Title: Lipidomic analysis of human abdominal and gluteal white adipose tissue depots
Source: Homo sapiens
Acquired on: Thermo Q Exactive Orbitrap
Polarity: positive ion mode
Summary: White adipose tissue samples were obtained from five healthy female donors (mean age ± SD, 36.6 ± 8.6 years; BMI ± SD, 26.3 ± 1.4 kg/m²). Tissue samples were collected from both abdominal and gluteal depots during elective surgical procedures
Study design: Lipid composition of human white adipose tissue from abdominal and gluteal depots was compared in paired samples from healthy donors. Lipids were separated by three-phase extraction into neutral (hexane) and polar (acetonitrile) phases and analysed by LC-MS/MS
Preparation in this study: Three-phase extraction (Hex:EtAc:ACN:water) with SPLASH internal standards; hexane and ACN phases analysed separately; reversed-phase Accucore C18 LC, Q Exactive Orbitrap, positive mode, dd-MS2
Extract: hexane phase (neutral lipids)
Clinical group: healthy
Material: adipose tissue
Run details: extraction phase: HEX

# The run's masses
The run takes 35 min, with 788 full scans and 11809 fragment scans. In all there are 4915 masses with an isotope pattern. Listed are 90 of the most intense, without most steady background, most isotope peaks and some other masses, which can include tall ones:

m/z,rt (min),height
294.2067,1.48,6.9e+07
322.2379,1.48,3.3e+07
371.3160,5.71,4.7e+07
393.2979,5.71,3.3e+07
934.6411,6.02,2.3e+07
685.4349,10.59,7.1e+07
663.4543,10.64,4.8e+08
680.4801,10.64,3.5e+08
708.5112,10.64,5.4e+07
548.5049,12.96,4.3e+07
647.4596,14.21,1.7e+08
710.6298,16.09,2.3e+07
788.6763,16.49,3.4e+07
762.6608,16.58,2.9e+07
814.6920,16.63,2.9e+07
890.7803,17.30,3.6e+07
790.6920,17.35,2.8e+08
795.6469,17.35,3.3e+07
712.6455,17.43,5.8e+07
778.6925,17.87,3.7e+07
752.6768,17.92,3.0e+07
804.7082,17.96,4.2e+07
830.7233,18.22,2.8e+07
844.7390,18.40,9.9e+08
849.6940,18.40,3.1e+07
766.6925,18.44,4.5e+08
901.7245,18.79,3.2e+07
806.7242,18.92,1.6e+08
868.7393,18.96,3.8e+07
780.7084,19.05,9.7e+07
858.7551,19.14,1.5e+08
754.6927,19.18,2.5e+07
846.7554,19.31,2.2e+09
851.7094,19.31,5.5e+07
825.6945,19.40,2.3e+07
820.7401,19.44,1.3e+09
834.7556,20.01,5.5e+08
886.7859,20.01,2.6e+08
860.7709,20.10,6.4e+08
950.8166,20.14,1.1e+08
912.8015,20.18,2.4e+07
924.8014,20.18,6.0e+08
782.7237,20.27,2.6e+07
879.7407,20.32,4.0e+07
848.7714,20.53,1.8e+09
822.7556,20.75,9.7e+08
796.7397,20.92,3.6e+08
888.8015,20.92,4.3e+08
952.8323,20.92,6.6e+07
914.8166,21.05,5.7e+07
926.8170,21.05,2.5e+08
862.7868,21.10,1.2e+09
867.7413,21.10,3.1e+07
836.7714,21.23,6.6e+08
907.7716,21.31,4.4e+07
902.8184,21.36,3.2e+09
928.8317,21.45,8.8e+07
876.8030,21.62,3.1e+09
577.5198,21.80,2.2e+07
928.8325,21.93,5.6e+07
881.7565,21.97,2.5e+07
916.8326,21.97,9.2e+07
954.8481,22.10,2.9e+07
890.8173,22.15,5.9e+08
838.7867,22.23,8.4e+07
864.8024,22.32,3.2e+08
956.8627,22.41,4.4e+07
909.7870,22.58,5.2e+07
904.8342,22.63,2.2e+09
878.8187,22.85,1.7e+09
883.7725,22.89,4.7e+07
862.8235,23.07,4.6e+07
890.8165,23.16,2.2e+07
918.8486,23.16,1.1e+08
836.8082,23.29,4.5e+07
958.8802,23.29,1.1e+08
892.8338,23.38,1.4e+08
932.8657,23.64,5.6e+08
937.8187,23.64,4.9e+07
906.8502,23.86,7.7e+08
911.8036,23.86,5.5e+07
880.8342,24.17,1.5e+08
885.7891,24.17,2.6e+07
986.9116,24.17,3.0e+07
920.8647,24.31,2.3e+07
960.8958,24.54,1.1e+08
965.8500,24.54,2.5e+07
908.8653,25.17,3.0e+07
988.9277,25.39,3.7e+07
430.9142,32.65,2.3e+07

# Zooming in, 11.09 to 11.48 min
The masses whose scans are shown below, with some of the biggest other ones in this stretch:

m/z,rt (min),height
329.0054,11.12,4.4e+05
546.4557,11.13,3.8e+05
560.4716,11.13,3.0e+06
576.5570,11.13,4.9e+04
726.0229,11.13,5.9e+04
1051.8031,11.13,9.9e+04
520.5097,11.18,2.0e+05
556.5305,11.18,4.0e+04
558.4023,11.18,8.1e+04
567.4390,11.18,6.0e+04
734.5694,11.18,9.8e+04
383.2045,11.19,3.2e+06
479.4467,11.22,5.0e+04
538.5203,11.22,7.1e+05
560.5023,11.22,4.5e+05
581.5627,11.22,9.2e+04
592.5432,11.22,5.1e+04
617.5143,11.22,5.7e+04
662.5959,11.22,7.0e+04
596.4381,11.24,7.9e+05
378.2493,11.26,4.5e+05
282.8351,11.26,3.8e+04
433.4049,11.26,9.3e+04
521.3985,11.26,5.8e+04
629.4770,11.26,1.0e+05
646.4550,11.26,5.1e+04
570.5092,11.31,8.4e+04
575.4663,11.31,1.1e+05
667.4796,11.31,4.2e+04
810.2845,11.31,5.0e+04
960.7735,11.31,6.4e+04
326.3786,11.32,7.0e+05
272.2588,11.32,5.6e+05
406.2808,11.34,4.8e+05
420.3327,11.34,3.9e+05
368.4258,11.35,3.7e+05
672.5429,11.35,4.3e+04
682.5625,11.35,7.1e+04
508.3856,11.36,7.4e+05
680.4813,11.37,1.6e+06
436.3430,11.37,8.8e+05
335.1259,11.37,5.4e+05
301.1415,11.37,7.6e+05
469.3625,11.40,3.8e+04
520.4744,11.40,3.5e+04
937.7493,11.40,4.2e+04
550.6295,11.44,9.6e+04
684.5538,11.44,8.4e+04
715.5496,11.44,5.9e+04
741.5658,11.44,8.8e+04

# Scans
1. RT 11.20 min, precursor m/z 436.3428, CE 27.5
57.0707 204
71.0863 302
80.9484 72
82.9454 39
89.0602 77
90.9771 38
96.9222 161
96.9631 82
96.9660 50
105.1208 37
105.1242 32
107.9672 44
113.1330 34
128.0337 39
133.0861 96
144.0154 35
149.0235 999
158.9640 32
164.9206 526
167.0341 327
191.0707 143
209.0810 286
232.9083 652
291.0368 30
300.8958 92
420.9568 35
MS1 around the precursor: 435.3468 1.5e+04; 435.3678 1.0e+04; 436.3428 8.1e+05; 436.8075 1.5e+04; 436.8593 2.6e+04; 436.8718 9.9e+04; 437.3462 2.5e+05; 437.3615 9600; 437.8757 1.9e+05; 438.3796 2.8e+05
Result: Tentatively Diisononyl phthalate, CC(C)CCCCCCOC(=O)c1ccccc1C(=O)OCCCCCCC(C)C or a related isomer (C26H42O4, [M+NH4]+).
Assigned peaks:
- m/z 209.0810 C11H13O4+
- m/z 191.0707 C11H11O3+
- m/z 167.0341 C8H7O4+
- m/z 149.0235 C8H5O3+
- m/z 71.0863 C5H11+
- m/z 57.0707 C4H9+
Structure candidates for C26H42O4 [M+NH4]+, most likely first:
- Diisononyl phthalate, CC(C)CCCCCCOC(=O)c1ccccc1C(=O)OCCCCCCC(C)C 0.27
- 3-O-pentadecyl 1-O-propyl benzene-1,3-dicarboxylate, CCCCCCCCCCCCCCCOC(=O)c1cccc(C(=O)OCCC)c1 0.03
- Dinonyl phthalate, CCCCCCCCCOC(=O)c1ccccc1C(=O)OCCCCCCCCC 0.03
- Octyl decyl phthalate, CCCCCCCCCCOC(=O)c1ccccc1C(=O)OCCCCCCCC 0.03
- something else 0.64

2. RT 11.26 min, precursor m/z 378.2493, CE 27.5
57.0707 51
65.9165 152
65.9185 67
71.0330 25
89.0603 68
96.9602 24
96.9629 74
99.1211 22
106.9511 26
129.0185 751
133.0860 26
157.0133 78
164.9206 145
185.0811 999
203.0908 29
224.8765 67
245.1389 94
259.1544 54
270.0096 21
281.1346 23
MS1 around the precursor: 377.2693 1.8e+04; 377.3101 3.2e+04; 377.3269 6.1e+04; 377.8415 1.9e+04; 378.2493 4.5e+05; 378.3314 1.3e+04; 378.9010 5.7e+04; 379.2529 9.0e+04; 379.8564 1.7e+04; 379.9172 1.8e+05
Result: Likely Tributyl citrate, CCCCOC(=O)CC(O)(CC(=O)OCCCC)C(=O)OCCCC (C18H32O7, [M+NH4]+). Likely class: Carboxylic acids and derivatives.
Assigned peaks:
- m/z 259.1544 C13H23O5+
- m/z 245.1389 C12H21O5+ (piece *C(O)(CC(=O)OCCCC)C(=O)OCCCC)
- m/z 185.0811 C9H13O4+
- m/z 157.0133 C6H5O5+
- m/z 129.0185 C5H5O4+
- m/z 89.0603 C4H9O2+
- m/z 57.0707 C4H9+ (piece *CCCC)
Structure candidates for C18H32O7 [M+NH4]+, most likely first:
- Tributyl citrate, CCCCOC(=O)CC(O)(CC(=O)OCCCC)C(=O)OCCCC 0.71
- tris(2-methylpropyl) 2-hydroxypropane-1,2,3-tricarboxylate, CC(C)COC(=O)CC(O)(CC(=O)OCC(C)C)C(=O)OCC(C)C 0.05
- dibutyl 2-(1-butylperoxyethenyl)-2-hydroxybutanedioate, C=C(OOCCCC)C(O)(CC(=O)OCCCC)C(=O)OCCCC 0.03
- something else 0.21

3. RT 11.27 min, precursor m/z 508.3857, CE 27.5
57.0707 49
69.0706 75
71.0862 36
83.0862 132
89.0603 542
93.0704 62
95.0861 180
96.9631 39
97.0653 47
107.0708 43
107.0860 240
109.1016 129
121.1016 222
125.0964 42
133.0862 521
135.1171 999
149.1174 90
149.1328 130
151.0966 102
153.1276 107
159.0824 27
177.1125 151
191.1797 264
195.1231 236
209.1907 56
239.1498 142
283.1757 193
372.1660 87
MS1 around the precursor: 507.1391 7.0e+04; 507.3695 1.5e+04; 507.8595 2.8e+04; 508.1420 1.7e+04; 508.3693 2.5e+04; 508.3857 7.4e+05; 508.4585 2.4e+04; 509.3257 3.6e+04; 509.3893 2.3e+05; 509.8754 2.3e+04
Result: Ion C26H54NO8+, likely [M+NH4]+ of C26H50O8; structure open.
Assigned peaks:
- m/z 283.1757 C12H27O7+
- m/z 239.1498 C10H23O6+
- m/z 209.1907 C14H25O+
- m/z 195.1231 C8H19O5+
- m/z 191.1797 C14H23+
- m/z 177.1125 C8H17O4+
- m/z 153.1276 C10H17O+
- m/z 151.0966 C6H15O4+
- m/z 133.0862 C6H13O3+
- m/z 125.0964 C8H13O+
- m/z 109.1016 C8H13+
- m/z 107.0860 C8H11+
- m/z 107.0708 C4H11O3+
- m/z 97.0653 C6H9O+
- m/z 95.0861 C7H11+
- m/z 93.0704 C7H9+
- m/z 89.0603 C4H9O2+
- m/z 83.0862 C6H11+
- m/z 69.0706 C5H9+
- m/z 57.0707 C4H9+

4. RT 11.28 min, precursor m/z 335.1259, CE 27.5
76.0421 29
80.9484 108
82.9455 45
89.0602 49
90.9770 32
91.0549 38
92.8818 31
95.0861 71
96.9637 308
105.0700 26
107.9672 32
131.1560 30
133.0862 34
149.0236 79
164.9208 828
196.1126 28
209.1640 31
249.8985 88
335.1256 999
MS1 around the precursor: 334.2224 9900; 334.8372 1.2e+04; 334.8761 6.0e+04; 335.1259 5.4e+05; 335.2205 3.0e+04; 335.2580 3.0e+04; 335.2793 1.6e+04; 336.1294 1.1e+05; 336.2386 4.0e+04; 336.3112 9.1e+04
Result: Composition C19H20NaO4+; not identified further. This ion alone may not settle the call. Much of the strong signal is not assigned to this ion.

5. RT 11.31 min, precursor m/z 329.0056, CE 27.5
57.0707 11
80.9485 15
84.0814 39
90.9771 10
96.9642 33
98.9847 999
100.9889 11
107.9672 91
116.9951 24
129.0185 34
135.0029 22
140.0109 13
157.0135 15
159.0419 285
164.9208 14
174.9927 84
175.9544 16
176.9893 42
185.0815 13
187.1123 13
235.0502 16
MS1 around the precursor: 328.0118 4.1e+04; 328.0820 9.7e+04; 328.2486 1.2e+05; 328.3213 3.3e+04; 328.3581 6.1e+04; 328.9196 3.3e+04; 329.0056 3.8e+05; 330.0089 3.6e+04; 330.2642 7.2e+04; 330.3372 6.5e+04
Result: Ion formula probably C9H19Cl3O4P+. The selected precursor is its M+2 isotope peak.

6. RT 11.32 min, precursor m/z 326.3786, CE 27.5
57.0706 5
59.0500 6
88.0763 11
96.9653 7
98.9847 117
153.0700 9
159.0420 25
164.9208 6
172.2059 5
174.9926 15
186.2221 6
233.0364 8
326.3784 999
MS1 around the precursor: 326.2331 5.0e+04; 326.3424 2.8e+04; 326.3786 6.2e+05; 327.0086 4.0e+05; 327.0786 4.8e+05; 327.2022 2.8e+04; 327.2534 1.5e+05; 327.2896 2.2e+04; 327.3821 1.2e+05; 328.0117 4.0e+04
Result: Ion formula probably C22H48N+.

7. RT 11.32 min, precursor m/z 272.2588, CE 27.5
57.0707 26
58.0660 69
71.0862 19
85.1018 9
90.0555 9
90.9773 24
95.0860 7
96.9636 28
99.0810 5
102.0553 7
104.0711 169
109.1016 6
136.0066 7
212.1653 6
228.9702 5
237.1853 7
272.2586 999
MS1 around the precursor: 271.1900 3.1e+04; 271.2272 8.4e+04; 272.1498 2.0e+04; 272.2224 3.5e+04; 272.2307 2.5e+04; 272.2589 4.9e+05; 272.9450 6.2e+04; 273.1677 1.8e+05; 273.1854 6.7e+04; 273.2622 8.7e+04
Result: Tentatively 2-(Dodecyldimethylammonio)acetate, CCCCCCCCCCCC[N+](C)(C)CC(=O)[O-] or a related isomer (C16H33NO2, [M+H]+). Likely class: Carboxylic acids and derivatives.
Assigned peaks:
- m/z 272.2586 C16H34NO2+ (precursor)
- m/z 104.0711 C4H10NO2+
- m/z 102.0553 C4H8NO2+
- m/z 95.0860 C7H11+
- m/z 90.0555 C3H8NO2+
- m/z 85.1018 C6H13+
- m/z 71.0862 C5H11+
- m/z 58.0660 C3H8N+
- m/z 57.0707 C4H9+

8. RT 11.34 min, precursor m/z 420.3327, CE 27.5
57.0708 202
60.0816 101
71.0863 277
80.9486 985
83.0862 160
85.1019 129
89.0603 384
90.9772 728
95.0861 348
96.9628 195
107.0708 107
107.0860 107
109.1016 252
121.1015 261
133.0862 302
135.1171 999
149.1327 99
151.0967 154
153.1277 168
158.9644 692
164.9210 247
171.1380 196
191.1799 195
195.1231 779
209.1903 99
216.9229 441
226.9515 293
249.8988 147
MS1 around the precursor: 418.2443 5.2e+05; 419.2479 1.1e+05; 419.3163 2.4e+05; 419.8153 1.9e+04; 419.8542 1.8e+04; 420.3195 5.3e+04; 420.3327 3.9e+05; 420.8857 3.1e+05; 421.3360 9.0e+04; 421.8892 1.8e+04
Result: Ion formula probably C22H46NO6+.
Assigned peaks:
- m/z 209.1903 C14H25O+
- m/z 195.1231 C8H19O5+
- m/z 191.1799 C14H23+
- m/z 171.1380 C10H19O2+
- m/z 153.1277 C10H17O+
- m/z 151.0967 C6H15O4+
- m/z 109.1016 C8H13+
- m/z 107.0860 C8H11+
- m/z 107.0708 C4H11O3+
- m/z 95.0861 C7H11+
- m/z 85.1019 C6H13+
- m/z 83.0862 C6H11+
- m/z 71.0863 C5H11+
- m/z 57.0708 C4H9+

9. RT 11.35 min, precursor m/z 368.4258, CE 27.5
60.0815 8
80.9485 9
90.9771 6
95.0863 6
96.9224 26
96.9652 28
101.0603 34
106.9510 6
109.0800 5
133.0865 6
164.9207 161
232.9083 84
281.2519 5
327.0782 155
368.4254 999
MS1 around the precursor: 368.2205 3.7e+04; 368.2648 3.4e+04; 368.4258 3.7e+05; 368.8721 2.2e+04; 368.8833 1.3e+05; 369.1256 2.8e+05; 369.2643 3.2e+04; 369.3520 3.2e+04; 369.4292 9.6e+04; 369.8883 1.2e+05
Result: Ion formula probably C25H54N+.

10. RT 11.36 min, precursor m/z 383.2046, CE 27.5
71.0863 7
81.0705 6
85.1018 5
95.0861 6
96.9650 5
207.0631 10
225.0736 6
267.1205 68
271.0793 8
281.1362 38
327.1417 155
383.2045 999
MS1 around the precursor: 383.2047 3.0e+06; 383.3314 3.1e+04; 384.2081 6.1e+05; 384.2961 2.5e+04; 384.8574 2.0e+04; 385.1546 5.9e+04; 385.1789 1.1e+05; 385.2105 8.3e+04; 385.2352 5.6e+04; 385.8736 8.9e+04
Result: Likely Tributyl citrate, CCCCOC(=O)CC(O)(CC(=O)OCCCC)C(=O)OCCCC (C18H32O7, [M+Na]+). Likely class: Carboxylic acids and derivatives.
Assigned peaks:
- m/z 383.2045 C18H32NaO7+ (precursor)
- m/z 327.1417 C14H24NaO7+ (C4H8 lost)
- m/z 281.1362 C13H22NaO5+
- m/z 271.0793 C10H16NaO7+
- m/z 267.1205 C12H20NaO5+
- m/z 225.0736 C9H14NaO5+
- m/z 207.0631 C9H12NaO4+
- m/z 95.0861 C7H11+
- m/z 71.0863 C5H11+
Structure candidates for C18H32O7 [M+Na]+, most likely first:
- Tributyl citrate, CCCCOC(=O)CC(O)(CC(=O)OCCCC)C(=O)OCCCC 0.89
- tris(2-methylpropyl) 2-hydroxypropane-1,2,3-tricarboxylate, CC(C)COC(=O)CC(O)(CC(=O)OCC(C)C)C(=O)OCC(C)C 0.06
- something else 0.05

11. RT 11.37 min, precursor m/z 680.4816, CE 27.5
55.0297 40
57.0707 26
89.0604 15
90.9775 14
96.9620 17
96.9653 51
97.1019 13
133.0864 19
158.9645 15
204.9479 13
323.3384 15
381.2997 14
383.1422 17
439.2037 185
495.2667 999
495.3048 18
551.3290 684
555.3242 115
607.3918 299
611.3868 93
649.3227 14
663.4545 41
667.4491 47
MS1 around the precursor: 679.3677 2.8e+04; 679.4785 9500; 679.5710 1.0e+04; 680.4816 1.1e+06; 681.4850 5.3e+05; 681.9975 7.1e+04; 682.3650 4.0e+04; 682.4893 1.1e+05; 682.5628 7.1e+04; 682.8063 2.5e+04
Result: Tentatively Tris(2,4-di-tert-butylphenyl)phosphate, CC(C)(C)c1ccc(OP(=O)(Oc2ccc(C(C)(C)C)cc2C(C)(C)C)Oc2ccc(C(C)(C)C)cc2C(C)(C)C)c(C(C)(C)C)c1 or a related isomer (C42H63O4P, [M+NH4]+).
Assigned peaks:
- m/z 663.4545 C42H64O4P+ (NH3 lost)
- m/z 607.3918 C38H56O4P+ (C4H11N lost)
- m/z 551.3290 C34H48O4P+
- m/z 495.2667 C30H40O4P+
- m/z 439.2037 C26H32O4P+
Structure candidates for C42H63O4P [M+NH4]+, most likely first:
- Tris(2,4-di-tert-butylphenyl)phosphate, CC(C)(C)c1ccc(OP(=O)(Oc2ccc(C(C)(C)C)cc2C(C)(C)C)Oc2ccc(C(C)(C)C)cc2C(C)(C)C)c(C(C)(C)C)c1 0.41
- something else 0.59

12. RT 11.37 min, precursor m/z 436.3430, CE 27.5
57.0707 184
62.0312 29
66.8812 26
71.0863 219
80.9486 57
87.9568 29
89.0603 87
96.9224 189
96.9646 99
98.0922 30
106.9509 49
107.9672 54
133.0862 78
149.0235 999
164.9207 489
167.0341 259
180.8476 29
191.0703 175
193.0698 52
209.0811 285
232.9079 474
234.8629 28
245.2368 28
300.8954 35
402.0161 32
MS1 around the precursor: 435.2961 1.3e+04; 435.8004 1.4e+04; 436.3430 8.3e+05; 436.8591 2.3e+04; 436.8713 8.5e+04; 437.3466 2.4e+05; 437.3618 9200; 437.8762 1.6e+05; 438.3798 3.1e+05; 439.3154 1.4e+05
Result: Tentatively Diisononyl phthalate, CC(C)CCCCCCOC(=O)c1ccccc1C(=O)OCCCCCCC(C)C or a related isomer (C26H42O4, [M+NH4]+).
Assigned peaks:
- m/z 209.0811 C11H13O4+
- m/z 191.0703 C11H11O3+
- m/z 167.0341 C8H7O4+
- m/z 149.0235 C8H5O3+
- m/z 71.0863 C5H11+
- m/z 57.0707 C4H9+
Structure candidates for C26H42O4 [M+NH4]+, most likely first:
- Diisononyl phthalate, CC(C)CCCCCCOC(=O)c1ccccc1C(=O)OCCCCCCC(C)C 0.27
- 3-O-pentadecyl 1-O-propyl benzene-1,3-dicarboxylate, CCCCCCCCCCCCCCCOC(=O)c1cccc(C(=O)OCCC)c1 0.03
- Dinonyl phthalate, CCCCCCCCCOC(=O)c1ccccc1C(=O)OCCCCCCCCC 0.03
- Octyl decyl phthalate, CCCCCCCCCCOC(=O)c1ccccc1C(=O)OCCCCCCCC 0.03
- something else 0.64

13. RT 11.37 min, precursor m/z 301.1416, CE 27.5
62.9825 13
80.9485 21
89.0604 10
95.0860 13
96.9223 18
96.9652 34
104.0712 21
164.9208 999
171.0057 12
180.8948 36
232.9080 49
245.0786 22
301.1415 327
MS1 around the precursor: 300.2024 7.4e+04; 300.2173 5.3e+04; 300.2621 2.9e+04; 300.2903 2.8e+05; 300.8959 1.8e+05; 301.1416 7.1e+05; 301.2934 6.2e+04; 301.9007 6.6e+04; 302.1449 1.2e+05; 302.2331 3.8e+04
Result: Composition C16H22NaO4+; not identified further. This ion alone may not settle the call. Much of the strong signal is not assigned to this ion.

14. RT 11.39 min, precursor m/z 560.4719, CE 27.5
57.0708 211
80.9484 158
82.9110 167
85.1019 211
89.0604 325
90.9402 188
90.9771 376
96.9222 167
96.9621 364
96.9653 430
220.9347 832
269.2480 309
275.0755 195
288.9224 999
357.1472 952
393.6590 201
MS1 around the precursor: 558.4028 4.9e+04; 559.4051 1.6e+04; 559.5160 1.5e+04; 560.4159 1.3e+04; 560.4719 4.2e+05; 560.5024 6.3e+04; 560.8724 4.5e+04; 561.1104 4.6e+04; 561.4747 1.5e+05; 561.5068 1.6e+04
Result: Small ions: 89.0604 C4H9O2+, 85.1019 C6H13+. Commonly read as 89.0604 (polyethylene glycol unit), though other structures fit. No formula scored well. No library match.

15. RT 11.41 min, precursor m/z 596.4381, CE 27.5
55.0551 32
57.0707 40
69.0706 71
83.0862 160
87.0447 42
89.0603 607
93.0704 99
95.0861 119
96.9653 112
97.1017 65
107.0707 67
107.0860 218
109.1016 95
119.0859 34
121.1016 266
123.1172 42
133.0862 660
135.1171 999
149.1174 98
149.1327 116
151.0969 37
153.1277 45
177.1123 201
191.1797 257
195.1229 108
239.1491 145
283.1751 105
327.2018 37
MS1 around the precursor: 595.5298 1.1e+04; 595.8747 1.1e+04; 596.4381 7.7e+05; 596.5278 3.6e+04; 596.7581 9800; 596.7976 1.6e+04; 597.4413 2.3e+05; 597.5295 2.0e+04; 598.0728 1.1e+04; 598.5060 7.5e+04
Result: Ion formula probably C30H62NO10+.
Assigned peaks:
- m/z 239.1491 C10H23O6+
- m/z 195.1229 C8H19O5+
- m/z 191.1797 C14H23+
- m/z 177.1123 C8H17O4+
- m/z 153.1277 C10H17O+
- m/z 133.0862 C6H13O3+
- m/z 109.1016 C8H13+
- m/z 107.0860 C8H11+
- m/z 107.0707 C4H11O3+
- m/z 97.1017 C7H13+
- m/z 95.0861 C7H11+
- m/z 93.0704 C7H9+
- m/z 89.0603 C4H9O2+
- m/z 87.0447 C4H7O2+
- m/z 83.0862 C6H11+
- m/z 69.0706 C5H9+
- m/z 57.0707 C4H9+

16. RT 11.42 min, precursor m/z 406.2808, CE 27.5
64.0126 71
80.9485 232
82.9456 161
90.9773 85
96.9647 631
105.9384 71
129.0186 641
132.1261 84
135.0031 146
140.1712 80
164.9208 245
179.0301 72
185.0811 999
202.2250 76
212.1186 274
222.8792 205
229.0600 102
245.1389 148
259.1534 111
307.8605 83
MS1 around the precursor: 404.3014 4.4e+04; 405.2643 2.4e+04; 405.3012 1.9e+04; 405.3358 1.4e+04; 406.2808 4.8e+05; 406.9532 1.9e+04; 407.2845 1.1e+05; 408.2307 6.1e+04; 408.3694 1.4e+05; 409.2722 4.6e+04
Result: Ion C20H40NO7+, likely [M+NH4]+ of C20H36O7; structure open.

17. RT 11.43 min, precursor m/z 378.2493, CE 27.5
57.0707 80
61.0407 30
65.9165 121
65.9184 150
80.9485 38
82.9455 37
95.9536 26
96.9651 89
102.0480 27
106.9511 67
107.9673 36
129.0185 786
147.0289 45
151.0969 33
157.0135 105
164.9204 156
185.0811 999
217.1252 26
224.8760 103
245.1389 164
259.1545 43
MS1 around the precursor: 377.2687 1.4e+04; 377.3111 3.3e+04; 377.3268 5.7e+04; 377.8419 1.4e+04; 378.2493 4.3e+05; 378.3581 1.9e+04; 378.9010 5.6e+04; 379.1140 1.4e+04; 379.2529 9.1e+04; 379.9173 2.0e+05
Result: Likely Tributyl citrate, CCCCOC(=O)CC(O)(CC(=O)OCCCC)C(=O)OCCCC (C18H32O7, [M+NH4]+).
Assigned peaks:
- m/z 259.1545 C13H23O5+
- m/z 245.1389 C12H21O5+ (piece *C(O)(CC(=O)OCCCC)C(=O)OCCCC)
- m/z 185.0811 C9H13O4+
- m/z 157.0135 C6H5O5+
- m/z 147.0289 C5H7O5+
- m/z 129.0185 C5H5O4+
- m/z 57.0707 C4H9+ (piece *CCCC)
Structure candidates for C18H32O7 [M+NH4]+, most likely first:
- Tributyl citrate, CCCCOC(=O)CC(O)(CC(=O)OCCCC)C(=O)OCCCC 0.71
- tris(2-methylpropyl) 2-hydroxypropane-1,2,3-tricarboxylate, CC(C)COC(=O)CC(O)(CC(=O)OCC(C)C)C(=O)OCC(C)C 0.05
- dibutyl 2-(1-butylperoxyethenyl)-2-hydroxybutanedioate, C=C(OOCCCC)C(O)(CC(=O)OCCCC)C(=O)OCCCC 0.03
- something else 0.21

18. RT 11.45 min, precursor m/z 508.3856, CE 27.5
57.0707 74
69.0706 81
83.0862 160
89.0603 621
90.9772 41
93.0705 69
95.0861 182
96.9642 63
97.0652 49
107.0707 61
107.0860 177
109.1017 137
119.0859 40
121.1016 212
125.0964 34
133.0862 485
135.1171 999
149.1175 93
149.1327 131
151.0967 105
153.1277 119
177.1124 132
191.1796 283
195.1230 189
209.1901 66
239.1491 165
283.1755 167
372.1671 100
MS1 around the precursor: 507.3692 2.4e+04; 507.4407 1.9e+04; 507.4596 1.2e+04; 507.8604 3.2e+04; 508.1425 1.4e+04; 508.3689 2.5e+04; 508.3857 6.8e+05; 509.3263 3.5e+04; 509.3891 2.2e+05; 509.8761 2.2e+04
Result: Ion C26H54NO8+, likely [M+NH4]+ of C26H50O8; structure open.
Assigned peaks:
- m/z 283.1755 C12H27O7+
- m/z 239.1491 C10H23O6+
- m/z 209.1901 C14H25O+
- m/z 195.1230 C8H19O5+
- m/z 191.1796 C14H23+
- m/z 177.1124 C8H17O4+
- m/z 153.1277 C10H17O+
- m/z 151.0967 C6H15O4+
- m/z 133.0862 C6H13O3+
- m/z 109.1017 C8H13+
- m/z 107.0860 C8H11+
- m/z 107.0707 C4H11O3+
- m/z 97.0652 C6H9O+
- m/z 95.0861 C7H11+
- m/z 93.0705 C7H9+
- m/z 89.0603 C4H9O2+
- m/z 83.0862 C6H11+
- m/z 69.0706 C5H9+
- m/z 57.0707 C4H9+

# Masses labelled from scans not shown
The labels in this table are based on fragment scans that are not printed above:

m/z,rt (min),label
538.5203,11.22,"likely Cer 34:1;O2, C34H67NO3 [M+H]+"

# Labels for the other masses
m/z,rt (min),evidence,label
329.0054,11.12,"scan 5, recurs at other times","perhaps an isotope peak of C9H19Cl3O4P+ (perhaps background, or a peak's tail)"
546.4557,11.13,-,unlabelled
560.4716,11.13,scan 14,unlabelled
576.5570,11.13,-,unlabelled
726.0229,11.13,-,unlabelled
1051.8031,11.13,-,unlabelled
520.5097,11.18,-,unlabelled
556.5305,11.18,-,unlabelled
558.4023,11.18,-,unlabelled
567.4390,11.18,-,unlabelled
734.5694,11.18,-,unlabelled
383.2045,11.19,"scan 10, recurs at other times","likely Tributyl citrate, C18H32O7 [M+Na]+, usually a lab contaminant (perhaps background, or a peak's tail)"
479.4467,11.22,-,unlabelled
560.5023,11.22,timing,probably [M+Na]+ of the molecule that gives 538.5203 (likely Cer 34:1;O2)
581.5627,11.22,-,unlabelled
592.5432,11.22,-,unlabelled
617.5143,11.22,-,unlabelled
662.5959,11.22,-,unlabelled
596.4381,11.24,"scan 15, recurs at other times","tentatively C30H62NO10+ (perhaps background, or a peak's tail)"
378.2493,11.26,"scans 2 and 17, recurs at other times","likely Tributyl citrate, C18H32O7 [M+NH4]+, usually a lab contaminant (perhaps background, or a peak's tail)"
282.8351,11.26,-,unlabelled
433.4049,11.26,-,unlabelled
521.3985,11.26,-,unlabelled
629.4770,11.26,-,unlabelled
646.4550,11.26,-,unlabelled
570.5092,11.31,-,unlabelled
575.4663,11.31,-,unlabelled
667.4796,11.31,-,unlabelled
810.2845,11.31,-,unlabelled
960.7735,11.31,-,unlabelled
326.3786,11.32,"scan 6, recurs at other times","tentatively C22H48N+ (perhaps background, or a peak's tail)"
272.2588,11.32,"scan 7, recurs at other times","tentatively 2-(Dodecyldimethylammonio)acetate or an isomer, C16H33NO2 [M+H]+, usually a lab contaminant (perhaps background, or a peak's tail)"
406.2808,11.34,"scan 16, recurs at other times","probably C20H36O7 [M+NH4]+ (perhaps background, or a peak's tail)"
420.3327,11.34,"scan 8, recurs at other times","tentatively C22H46NO6+ (perhaps background, or a peak's tail)"
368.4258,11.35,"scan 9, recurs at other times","tentatively C25H54N+ (perhaps background, or a peak's tail)"
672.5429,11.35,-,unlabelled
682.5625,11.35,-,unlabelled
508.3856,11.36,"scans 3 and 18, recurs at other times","probably C26H50O8 [M+NH4]+ (perhaps background, or a peak's tail)"
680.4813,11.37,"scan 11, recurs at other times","tentatively Tris(2,4-di-tert-butylphenyl)phosphate or an isomer, C42H63O4P [M+NH4]+, usually a lab contaminant (perhaps background, or a peak's tail)"
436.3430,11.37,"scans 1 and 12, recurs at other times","tentatively Diisononyl phthalate or an isomer, C26H42O4 [M+NH4]+, usually a lab contaminant (perhaps background, or a peak's tail)"
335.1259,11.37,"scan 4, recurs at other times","probably C19H20NaO4+ (the spectrum may be mixed) (perhaps background, or a peak's tail)"
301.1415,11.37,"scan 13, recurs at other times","probably C16H22NaO4+ (the spectrum may be mixed) (perhaps background, or a peak's tail)"
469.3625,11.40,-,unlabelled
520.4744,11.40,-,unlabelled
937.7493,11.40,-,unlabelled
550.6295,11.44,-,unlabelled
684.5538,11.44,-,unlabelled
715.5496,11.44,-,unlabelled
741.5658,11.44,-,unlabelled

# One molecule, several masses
- At 11.22 min, 2 masses probably come from one molecule, likely Cer 34:1;O2 (C34H67NO3): 538.5203 [M+H]+ and 560.5023 [M+Na]+.